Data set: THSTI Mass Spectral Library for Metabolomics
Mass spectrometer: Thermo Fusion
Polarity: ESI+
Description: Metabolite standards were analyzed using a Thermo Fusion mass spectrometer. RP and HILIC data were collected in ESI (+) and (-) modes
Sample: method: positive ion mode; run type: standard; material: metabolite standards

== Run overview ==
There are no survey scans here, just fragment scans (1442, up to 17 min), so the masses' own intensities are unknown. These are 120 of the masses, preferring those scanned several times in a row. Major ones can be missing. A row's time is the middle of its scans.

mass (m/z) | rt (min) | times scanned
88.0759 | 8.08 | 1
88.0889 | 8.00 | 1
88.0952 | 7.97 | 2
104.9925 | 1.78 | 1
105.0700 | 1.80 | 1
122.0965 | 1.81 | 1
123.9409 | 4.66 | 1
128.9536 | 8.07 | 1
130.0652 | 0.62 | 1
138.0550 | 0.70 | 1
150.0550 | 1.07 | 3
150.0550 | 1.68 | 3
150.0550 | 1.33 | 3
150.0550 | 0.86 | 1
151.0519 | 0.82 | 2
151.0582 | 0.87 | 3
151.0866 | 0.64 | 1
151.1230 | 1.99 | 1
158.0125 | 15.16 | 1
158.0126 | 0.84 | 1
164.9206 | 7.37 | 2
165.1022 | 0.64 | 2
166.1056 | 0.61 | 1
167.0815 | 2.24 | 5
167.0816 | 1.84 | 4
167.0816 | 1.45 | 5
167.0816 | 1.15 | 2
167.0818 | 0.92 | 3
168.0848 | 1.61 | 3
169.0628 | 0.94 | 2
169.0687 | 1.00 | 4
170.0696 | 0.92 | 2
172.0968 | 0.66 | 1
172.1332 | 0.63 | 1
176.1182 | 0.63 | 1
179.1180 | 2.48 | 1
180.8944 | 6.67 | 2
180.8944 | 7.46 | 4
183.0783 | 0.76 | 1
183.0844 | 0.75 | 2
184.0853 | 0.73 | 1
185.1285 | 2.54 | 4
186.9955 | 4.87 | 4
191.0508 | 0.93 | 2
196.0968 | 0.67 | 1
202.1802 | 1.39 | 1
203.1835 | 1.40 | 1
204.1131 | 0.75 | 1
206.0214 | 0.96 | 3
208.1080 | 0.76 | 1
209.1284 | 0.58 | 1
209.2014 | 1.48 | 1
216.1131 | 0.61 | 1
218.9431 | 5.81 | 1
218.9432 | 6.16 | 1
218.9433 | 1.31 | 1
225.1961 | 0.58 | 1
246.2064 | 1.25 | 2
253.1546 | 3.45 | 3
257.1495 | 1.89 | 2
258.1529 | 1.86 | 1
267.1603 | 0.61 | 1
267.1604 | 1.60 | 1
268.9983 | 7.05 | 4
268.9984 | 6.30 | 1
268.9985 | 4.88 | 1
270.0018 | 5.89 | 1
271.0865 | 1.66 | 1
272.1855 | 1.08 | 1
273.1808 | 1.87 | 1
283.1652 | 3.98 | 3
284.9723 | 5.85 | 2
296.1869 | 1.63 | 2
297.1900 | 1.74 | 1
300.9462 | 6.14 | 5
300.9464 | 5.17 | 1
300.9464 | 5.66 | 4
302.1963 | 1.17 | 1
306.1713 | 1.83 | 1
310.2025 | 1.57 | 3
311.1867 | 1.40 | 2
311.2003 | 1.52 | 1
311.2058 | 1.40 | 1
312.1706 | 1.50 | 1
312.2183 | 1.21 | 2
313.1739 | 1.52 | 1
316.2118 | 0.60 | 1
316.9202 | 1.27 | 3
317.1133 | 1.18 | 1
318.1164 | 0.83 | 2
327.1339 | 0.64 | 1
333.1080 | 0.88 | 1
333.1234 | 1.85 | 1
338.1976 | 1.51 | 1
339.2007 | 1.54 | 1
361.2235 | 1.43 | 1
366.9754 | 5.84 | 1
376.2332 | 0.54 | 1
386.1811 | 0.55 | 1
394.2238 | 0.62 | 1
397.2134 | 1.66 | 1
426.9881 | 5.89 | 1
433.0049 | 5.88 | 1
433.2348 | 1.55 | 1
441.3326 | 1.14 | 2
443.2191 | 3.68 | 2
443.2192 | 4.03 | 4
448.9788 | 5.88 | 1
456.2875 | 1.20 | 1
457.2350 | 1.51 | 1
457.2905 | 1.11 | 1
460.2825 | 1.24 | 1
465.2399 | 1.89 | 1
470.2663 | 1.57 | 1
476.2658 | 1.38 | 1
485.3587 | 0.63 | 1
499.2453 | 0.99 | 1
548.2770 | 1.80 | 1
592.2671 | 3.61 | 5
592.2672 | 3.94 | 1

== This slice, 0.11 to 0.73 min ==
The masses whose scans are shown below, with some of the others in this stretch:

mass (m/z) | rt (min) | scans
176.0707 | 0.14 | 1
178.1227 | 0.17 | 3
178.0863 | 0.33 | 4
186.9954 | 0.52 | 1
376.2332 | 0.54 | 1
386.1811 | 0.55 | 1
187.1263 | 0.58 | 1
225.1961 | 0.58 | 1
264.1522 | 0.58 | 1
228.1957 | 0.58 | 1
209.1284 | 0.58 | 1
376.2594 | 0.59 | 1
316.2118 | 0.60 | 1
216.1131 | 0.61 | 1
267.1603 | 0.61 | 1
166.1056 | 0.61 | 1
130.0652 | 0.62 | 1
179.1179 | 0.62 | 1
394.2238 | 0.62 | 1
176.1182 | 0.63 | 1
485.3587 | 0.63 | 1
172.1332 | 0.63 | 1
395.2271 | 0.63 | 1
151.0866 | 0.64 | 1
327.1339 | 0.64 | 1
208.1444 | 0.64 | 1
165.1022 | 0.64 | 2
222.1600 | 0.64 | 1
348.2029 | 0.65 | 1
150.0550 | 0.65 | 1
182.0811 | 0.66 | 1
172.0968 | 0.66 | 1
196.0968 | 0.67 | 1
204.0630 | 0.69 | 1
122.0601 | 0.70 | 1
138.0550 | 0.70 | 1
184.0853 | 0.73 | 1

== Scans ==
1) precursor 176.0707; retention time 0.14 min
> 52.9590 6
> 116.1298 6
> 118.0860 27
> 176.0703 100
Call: Ion formula probably C10H10NO2+.

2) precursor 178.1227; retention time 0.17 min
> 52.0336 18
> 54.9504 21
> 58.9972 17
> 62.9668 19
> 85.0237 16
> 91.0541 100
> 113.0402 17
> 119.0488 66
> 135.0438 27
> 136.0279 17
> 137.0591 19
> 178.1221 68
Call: The ion is C11H16NO+.

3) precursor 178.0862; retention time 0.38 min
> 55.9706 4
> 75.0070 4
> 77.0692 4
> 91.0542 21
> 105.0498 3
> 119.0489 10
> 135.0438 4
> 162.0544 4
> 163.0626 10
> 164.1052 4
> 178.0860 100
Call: The ion is C10H12NO2+.
Annotated peaks: 91.0542 C7H7+ (C3H5NO2 lost); 119.0489 C8H7O+ (C2H5NO lost); 135.0438 C8H7O2+ (C2H5N lost); 162.0544 C9H8NO2+ (CH4 lost); 163.0626 C9H9NO2+•; 178.0860 C10H12NO2+ precursor

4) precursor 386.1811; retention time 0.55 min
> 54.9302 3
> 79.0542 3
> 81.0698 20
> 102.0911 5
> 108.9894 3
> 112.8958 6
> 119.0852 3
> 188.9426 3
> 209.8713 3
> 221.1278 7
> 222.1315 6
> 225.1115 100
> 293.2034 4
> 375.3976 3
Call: Ion formula probably C18H28NO8+.
Annotated peaks: 81.0698 C6H9+; 102.0911 C5H12NO+; 225.1115 C12H17O4+

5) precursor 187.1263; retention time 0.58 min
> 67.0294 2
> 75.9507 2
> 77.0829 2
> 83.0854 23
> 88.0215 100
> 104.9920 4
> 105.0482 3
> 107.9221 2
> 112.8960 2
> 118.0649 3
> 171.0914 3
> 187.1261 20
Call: [M+H]+ of C9H18N2S, probably 3-cyclohexyl-1,1-dimethylthiourea, CN(C)C(=S)NC1CCCCC1.
Chance of each structure for C9H18N2S [M+H]+: 3-cyclohexyl-1,1-dimethylthiourea, CN(C)C(=S)NC1CCCCC1 74%; not listed 26%
Annotated peaks: 83.0854 C6H11+; 88.0215 C3H6NS+ (C6H13N lost); 187.1261 C9H19N2S+ precursor

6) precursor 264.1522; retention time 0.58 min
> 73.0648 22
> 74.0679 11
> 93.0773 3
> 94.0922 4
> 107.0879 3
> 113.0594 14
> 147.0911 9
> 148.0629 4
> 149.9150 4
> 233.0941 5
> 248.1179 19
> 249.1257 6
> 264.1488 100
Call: The ion is C12H23O6+. What was isolated is the M+1 isotope of that ion.

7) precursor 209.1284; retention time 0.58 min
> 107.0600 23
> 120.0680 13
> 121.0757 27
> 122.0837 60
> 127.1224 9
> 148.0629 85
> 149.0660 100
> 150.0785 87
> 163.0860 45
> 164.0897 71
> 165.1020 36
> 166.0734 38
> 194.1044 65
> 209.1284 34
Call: Ion formula probably C11H17N2O2+.
Annotated peaks: 107.0600 C6H7N2+; 120.0680 C7H8N2+•; 121.0757 C7H9N2+ (C4H8O2 lost); 122.0837 C7H10N2+•; 127.1224 C7H15N2+ (C4H2O2 lost); 148.0629 C8H8N2O+•; 150.0785 C8H10N2O+•; 163.0860 C9H11N2O+ (C2H6O lost); 165.1020 C9H13N2O+ (C2H4O lost); 166.0734 C8H10N2O2+•; 194.1044 C10H14N2O2+•; 209.1284 C11H17N2O2+ precursor

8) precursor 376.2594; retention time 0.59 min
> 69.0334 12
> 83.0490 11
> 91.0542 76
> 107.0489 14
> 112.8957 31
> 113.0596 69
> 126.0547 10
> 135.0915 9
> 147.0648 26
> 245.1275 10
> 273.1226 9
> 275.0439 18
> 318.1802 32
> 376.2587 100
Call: [M+H]+ of C21H33N3O3; a weak lead is CC(C)(C)C(=O)Nc1cc(NC(=O)C(C)(C)C)cc(NC(=O)C(C)(C)C)c1 or something close to it. A better scan would help confirm this.
Chance of each structure for C21H33N3O3 [M+H]+: CC(C)(C)C(=O)Nc1cc(NC(=O)C(C)(C)C)cc(NC(=O)C(C)(C)C)c1 30%; N-[3,5-bis(2-methylbutanoylamino)phenyl]-2-methylbutanamide, CCC(C)C(=O)Nc1cc(NC(=O)C(C)CC)cc(NC(=O)C(C)CC)c1 4%; not listed 66%
Annotated peaks: 69.0334 C4H5O+; 83.0490 C5H7O+; 91.0542 C7H7+; 107.0489 C7H7O+; 113.0596 C6H9O2+; 126.0547 C6H8NO2+; 135.0915 C8H11N2+; 376.2587 C21H34N3O3+ precursor

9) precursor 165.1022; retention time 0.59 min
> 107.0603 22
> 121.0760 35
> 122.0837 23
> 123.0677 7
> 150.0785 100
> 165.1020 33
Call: Ion C9H13N2O+, likely [M+H]+ of C9H12N2O; structure open.
Chance of each structure for C9H12N2O [M+H]+: N-[4-(dimethylamino)phenyl]formamide, CN(C)c1ccc(NC=O)cc1 24%; not listed 76%
Annotated peaks: 107.0603 C6H7N2+ (C3H6O lost); 121.0760 C7H9N2+ (C2H4O lost); 122.0837 C7H10N2+•; 150.0785 C8H10N2O+•; 165.1020 C9H13N2O+ precursor

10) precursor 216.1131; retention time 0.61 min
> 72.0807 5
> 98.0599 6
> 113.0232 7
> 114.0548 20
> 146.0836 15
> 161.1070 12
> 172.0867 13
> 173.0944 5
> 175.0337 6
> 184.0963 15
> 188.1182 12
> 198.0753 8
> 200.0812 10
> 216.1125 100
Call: Ion formula probably C12H14N3O+.

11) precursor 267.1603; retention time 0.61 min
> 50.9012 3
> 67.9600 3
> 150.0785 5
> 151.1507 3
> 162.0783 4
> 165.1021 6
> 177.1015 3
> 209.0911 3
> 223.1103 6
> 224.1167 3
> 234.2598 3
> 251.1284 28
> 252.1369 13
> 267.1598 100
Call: Ion C16H19N4+, likely [M+H]+ of C16H18N4; structure open.
Chance of each structure for C16H18N4 [M+H]+: 2-N,2-N,8-N,8-N-tetramethylphenazine-2,8-diamine, CN(C)c1ccc2nc3ccc(N(C)C)cc3nc2c1 17%; 2-N,2-N,7-N,7-N-tetramethylphenazine-2,7-diamine, CN(C)c1ccc2nc3cc(N(C)C)ccc3nc2c1 5%; 4-N,4-N,7-N,7-N-tetramethyl-1,10-phenanthroline-4,7-diamine, CN(C)c1ccnc2c1ccc1c(N(C)C)ccnc12 3%; not listed 75%
Annotated peaks: 223.1103 C14H13N3+•; 251.1284 C15H15N4+ (CH4 lost); 252.1369 C15H16N4+•; 267.1598 C16H19N4+ precursor

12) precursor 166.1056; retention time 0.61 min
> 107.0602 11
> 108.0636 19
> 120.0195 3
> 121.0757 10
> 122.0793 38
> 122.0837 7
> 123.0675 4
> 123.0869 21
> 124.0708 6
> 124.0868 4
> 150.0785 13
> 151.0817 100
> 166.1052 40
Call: The ion is C9H13N2O+. What was isolated is the M+1 isotope of that ion.

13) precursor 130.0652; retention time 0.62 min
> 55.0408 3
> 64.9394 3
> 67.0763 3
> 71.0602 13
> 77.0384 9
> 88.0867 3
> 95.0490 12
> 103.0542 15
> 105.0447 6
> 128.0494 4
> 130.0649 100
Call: [M+H]+ of C9H7N; a weak lead is Quinoline, c1ccc2ncccc2c1 or something close to it.

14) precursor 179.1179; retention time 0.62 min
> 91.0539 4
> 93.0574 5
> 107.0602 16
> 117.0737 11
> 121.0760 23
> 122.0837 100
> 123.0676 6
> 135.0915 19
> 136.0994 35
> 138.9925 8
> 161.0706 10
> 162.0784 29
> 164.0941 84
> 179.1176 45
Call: The ion is C10H15N2O+.
Annotated peaks: 91.0539 C7H7+ (C3H8N2O lost); 107.0602 C6H7N2+ (C4H8O lost); 121.0760 C7H9N2+ (C3H6O lost); 122.0837 C7H10N2+•; 135.0915 C8H11N2+ (C2H4O lost); 136.0994 C8H12N2+•; 164.0941 C9H12N2O+•; 179.1176 C10H15N2O+ precursor

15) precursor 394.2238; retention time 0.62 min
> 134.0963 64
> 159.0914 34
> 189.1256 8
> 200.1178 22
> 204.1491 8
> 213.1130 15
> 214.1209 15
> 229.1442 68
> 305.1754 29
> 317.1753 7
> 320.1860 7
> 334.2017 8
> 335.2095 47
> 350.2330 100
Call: Ion C22H28N5O2+, likely [M+H]+ of C22H27N5O2; structure open.
Annotated peaks: 134.0963 C9H12N+; 159.0914 C10H11N2+; 200.1178 C12H14N3+; 204.1491 C12H18N3+; 213.1130 C12H13N4+; 214.1209 C12H14N4+•; 229.1442 C13H17N4+; 305.1754 C19H21N4+ (C3H7NO2 lost); 317.1753 C20H21N4+ (C2H7NO2 lost); 320.1860 C19H22N5+ (C3H6O2 lost); 334.2017 C20H24N5+ (C2H4O2 lost); 335.2095 C20H25N5+•; 350.2330 C21H28N5+ (CO2 lost)

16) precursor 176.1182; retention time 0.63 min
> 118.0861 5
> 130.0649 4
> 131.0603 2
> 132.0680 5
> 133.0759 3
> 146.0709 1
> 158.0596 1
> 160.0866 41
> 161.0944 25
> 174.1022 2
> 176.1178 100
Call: Ion C10H14N3+, likely [M+H]+ of C10H13N3; structure open.
Chance of each structure for C10H13N3 [M+H]+: N,N,1-trimethylindazol-6-amine, CN(C)c1ccc2cnn(C)c2c1 6%; N,N,1-trimethylbenzimidazol-4-amine, CN(C)c1cccc2c1ncn2C 4%; not listed 90%
Annotated peaks: 130.0649 C9H8N+ (CH6N2 lost); 131.0603 C8H7N2+ (C2H7N lost); 132.0680 C8H8N2+•; 133.0759 C8H9N2+ (C2H5N lost); 160.0866 C9H10N3+ (CH4 lost); 161.0944 C9H11N3+•; 176.1178 C10H14N3+ precursor

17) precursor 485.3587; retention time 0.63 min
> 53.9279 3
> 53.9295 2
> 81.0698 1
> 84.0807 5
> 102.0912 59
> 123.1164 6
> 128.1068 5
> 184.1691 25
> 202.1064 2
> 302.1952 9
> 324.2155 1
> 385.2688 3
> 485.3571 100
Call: Ion C26H49N2O6+, likely [M+H]+ of C26H48N2O6; structure open. Likely class: Piperidines.
Chance of each structure for C26H48N2O6 [M+H]+: CC1(C)CC(OC(=O)CCC(=O)OC2CC(C)(C)N(CCO)C(C)(C)C2)CC(C)(C)N1CCO 49%; CCON1C(C)(C)CC(OC(=O)CCC(=O)OC2CC(C)(C)N(OCC)C(C)(C)C2)CC1(C)C 5%; not listed 46%
Annotated peaks: 84.0807 C5H10N+; 102.0912 C5H12NO+; 123.1164 C9H15+; 128.1068 C7H14NO+; 184.1691 C11H22NO+; 385.2688 C20H37N2O5+; 485.3571 C26H49N2O6+ precursor

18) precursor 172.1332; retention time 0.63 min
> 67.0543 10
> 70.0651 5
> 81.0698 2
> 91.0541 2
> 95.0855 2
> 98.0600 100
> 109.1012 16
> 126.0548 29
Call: [M+H]+ of C9H17NO2; best candidate, uncertain: gabapentin, NCC1(CC(=O)O)CCCCC1. Likely class: Carboxylic acids and derivatives.
Chance of each structure for C9H17NO2 [M+H]+: gabapentin, NCC1(CC(=O)O)CCCCC1 57%; not listed 43%
Annotated peaks: 67.0543 C5H7+; 70.0651 C4H8N+; 98.0600 C5H8NO+ (C4H10O lost); 109.1012 C8H13+ (CH5NO2 lost)

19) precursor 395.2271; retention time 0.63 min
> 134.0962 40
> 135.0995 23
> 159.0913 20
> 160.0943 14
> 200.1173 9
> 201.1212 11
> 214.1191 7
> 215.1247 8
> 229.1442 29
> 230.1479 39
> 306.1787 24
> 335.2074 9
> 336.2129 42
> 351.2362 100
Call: Ion formula probably C22H28N5O2+. What was isolated is the M+1 isotope of that ion.

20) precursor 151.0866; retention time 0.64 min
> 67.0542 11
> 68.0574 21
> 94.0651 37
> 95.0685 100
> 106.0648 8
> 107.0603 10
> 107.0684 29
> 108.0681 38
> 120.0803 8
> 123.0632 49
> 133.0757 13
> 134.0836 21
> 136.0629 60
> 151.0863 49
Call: The ion is C8H11N2O+.

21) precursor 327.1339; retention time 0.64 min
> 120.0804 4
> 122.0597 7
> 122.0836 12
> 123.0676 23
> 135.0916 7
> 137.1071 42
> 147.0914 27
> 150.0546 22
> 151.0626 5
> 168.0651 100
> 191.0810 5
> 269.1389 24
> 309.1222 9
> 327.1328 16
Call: Ion C18H19N2O4+, likely [M+H]+ of C18H18N2O4; structure open.
Chance of each structure for C18H18N2O4 [M+H]+: Cc1ccn(CC(=O)N2CCc3ccccc3C2C(=O)O)c(=O)c1 10%; Cc1cc(C)c(C(=O)N2Cc3ccccc3C(C(=O)O)C2)c(=O)[nH]1 5%; COc1nc(C)ccc1C(=O)N1CCc2ccccc2C1C(=O)O 4%; Cc1nc(C2CC2)oc1C(=O)N1Cc2ccccc2CC1C(=O)O 3%; not listed 78%
Annotated peaks: 120.0804 C8H10N+; 122.0597 C7H8NO+; 122.0836 C7H10N2+•; 123.0676 C7H9NO+•; 135.0916 C8H11N2+; 137.1071 C8H13N2+; 147.0914 C9H11N2+; 150.0546 C8H8NO2+; 168.0651 C8H10NO3+; 191.0810 C10H11N2O2+; 327.1328 C18H19N2O4+ precursor

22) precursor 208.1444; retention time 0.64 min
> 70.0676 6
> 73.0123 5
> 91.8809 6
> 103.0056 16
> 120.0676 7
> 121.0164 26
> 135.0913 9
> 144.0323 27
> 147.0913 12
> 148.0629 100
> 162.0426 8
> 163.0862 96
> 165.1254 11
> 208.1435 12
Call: Ion formula probably C11H18N3O+. Another ion of the same compound would help confirm this.
Annotated peaks: 135.0913 C8H11N2+ (C3H7NO lost); 147.0913 C9H11N2+ (C2H7NO lost); 148.0629 C8H8N2O+•; 163.0862 C9H11N2O+ (C2H7N lost); 165.1254 C9H15N3+•; 208.1435 C11H18N3O+ precursor

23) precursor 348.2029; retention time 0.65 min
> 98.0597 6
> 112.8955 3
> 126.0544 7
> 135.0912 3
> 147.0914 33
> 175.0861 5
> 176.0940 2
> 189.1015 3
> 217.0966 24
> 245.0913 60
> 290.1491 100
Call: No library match. Candidate ion formulas, none certain: C17H26N5O3+, score 0.56. Top candidate: [M+H]+ of C17H25N5O3. Assuming C17H26N5O3+: assigned ions: 290.1491 C15H20N3O3+, 245.0913 C13H13N2O3+, 217.0966 C12H13N2O2+, 175.0861 C10H11N2O+, 147.0914 C9H11N2+, 126.0544 C6H8NO2+, 98.0597 C5H8NO+.

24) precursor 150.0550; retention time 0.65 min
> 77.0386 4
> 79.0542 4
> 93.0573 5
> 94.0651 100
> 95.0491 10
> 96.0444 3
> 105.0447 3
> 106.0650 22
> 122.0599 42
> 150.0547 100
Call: The ion is C8H8NO2+. Likely class: Pyridines and derivatives. Possibly formed in the source.
Annotated peaks: 94.0651 C6H8N+ (C2O2 lost); 95.0491 C6H7O+ (C2HNO lost); 106.0650 C7H8N+ (CO2 lost); 122.0599 C7H8NO+ (CO lost); 150.0547 C8H8NO2+ precursor

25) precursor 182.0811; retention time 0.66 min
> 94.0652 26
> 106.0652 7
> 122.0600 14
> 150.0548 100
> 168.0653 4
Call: Ion C9H12NO3+, likely [M+H]+ of C9H11NO3; structure open.
Chance of each structure for C9H11NO3 [M+H]+: 3-hydroxy-5-(methoxymethyl)-2-methylpyridine-4-carbaldehyde, COCc1cnc(C)c(O)c1C=O 13%; 1-methoxy-6-methyl-1,3-dihydrofuro[3,4-c]pyridin-7-ol, COC1OCc2cnc(C)c(O)c21 7%; not listed 80%
Annotated peaks: 94.0652 C6H8N+ (C3H4O3 lost); 106.0652 C7H8N+ (C2H4O3 lost); 122.0600 C7H8NO+ (C2H4O2 lost); 150.0548 C8H8NO2+ (CH4O lost)

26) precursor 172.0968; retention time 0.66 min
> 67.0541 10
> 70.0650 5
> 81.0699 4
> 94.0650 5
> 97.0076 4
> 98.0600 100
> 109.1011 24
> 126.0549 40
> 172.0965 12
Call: The ion is C8H14NO3+.
Annotated peaks: 67.0541 C5H7+; 70.0650 C4H8N+; 81.0699 C6H9+ (C2H5NO3 lost); 94.0650 C6H8N+ (C2H6O3 lost); 98.0600 C5H8NO+ (C3H6O2 lost); 126.0549 C6H8NO2+ (C2H6O lost); 172.0965 C8H14NO3+ precursor

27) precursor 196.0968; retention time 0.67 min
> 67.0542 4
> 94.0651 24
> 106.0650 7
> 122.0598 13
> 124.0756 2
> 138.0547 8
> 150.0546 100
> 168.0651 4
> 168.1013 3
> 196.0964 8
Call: Ion C10H14NO3+, likely [M+H]+ of C10H13NO3; structure open.
Annotated peaks: 94.0651 C6H8N+; 106.0650 C7H8N+ (C3H6O3 lost); 122.0598 C7H8NO+ (C3H6O2 lost); 138.0547 C7H8NO2+ (C3H6O lost); 150.0546 C8H8NO2+ (C2H6O lost); 196.0964 C10H14NO3+ precursor

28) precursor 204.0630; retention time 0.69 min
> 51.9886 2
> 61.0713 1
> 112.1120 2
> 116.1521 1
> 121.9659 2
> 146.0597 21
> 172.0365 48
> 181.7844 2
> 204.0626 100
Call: Ion formula probably C9H11NNaO3+.
Annotated peaks: 146.0597 C9H8NO+; 172.0365 C8H7NNaO2+ (CH4O lost); 204.0626 C9H11NNaO3+ precursor

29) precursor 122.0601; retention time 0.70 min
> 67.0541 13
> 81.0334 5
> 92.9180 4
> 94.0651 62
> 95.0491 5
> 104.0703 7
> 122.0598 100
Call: Ion C7H8NO+, likely [M+H]+ of C7H7NO; structure open. Likely class: Benzene and substituted derivatives.
Chance of each structure for C7H7NO [M+H]+: Formanilide, O=CNc1ccccc1 42%; 4-Aminobenzaldehyde, Nc1ccc(C=O)cc1 12%; not listed 46%
Annotated peaks: 67.0541 C5H7+ (C2HNO lost); 81.0334 C5H5O+ (C2H3N lost); 94.0651 C6H8N+ (CO lost); 95.0491 C6H7O+ (HCN lost); 122.0598 C7H8NO+ precursor

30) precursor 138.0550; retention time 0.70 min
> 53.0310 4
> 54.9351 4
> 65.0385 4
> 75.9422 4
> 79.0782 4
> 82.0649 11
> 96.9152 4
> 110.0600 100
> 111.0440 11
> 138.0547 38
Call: The ion is C7H8NO2+.
Annotated peaks: 65.0385 C5H5+ (C2H3NO2 lost); 82.0649 C5H8N+ (C2O2 lost); 110.0600 C6H8NO+ (CO lost); 111.0440 C6H7O2+ (HCN lost); 138.0547 C7H8NO2+ precursor

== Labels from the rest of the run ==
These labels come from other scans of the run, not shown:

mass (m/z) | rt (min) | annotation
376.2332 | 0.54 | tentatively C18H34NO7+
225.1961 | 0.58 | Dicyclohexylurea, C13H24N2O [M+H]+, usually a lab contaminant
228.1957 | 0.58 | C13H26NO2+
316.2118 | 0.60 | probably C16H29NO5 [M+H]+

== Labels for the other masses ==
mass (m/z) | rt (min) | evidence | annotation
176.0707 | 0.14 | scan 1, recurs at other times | tentatively C10H10NO2+ (perhaps background, or a peak's tail)
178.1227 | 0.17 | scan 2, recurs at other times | probably C11H16NO+ (perhaps background, or a peak's tail)
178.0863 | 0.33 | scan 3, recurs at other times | C10H12NO2+ (perhaps background, or a peak's tail)
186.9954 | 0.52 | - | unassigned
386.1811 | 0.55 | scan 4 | tentatively C18H28NO8+
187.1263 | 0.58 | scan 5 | likely 3-cyclohexyl-1,1-dimethylthiourea, C9H18N2S [M+H]+
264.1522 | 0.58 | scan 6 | perhaps an isotope peak of C12H23O6+
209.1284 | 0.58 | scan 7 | tentatively C11H17N2O2+
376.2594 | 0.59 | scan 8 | tentatively CC(C)(C)C(=O)Nc1cc(NC(=O)C(C)(C)C)cc(NC(=O)C(C)(C)C)c1 or an isomer, C21H33N3O3 [M+H]+, usually a lab contaminant
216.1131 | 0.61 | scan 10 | tentatively C12H14N3O+
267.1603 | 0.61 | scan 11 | probably C16H18N4 [M+H]+
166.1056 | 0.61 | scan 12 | perhaps an isotope peak of C9H13N2O+
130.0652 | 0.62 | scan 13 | tentatively Quinoline or an isomer, C9H7N [M+H]+
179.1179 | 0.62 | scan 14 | C10H15N2O+
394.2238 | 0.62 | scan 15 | probably C22H27N5O2 [M+H]+
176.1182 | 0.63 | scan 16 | probably C10H13N3 [M+H]+
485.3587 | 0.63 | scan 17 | probably C26H48N2O6 [M+H]+
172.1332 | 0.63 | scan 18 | tentatively gabapentin, C9H17NO2 [M+H]+
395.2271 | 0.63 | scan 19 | perhaps an isotope peak of C22H28N5O2+
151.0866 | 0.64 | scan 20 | probably C8H11N2O+
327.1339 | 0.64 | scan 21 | probably C18H18N2O4 [M+H]+
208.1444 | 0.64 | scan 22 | tentatively C11H18N3O+
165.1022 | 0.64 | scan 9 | probably C9H12N2O [M+H]+
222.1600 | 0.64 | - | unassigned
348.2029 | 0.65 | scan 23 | unassigned
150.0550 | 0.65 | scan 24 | C8H8NO2+
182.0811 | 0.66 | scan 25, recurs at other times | probably C9H11NO3 [M+H]+ (perhaps background, or a peak's tail)
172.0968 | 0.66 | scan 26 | C8H14NO3+
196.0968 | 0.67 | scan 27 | probably C10H13NO3 [M+H]+
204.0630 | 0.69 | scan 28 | tentatively C9H11NNaO3+
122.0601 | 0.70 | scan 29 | probably C7H7NO [M+H]+
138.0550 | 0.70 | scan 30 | C7H8NO2+
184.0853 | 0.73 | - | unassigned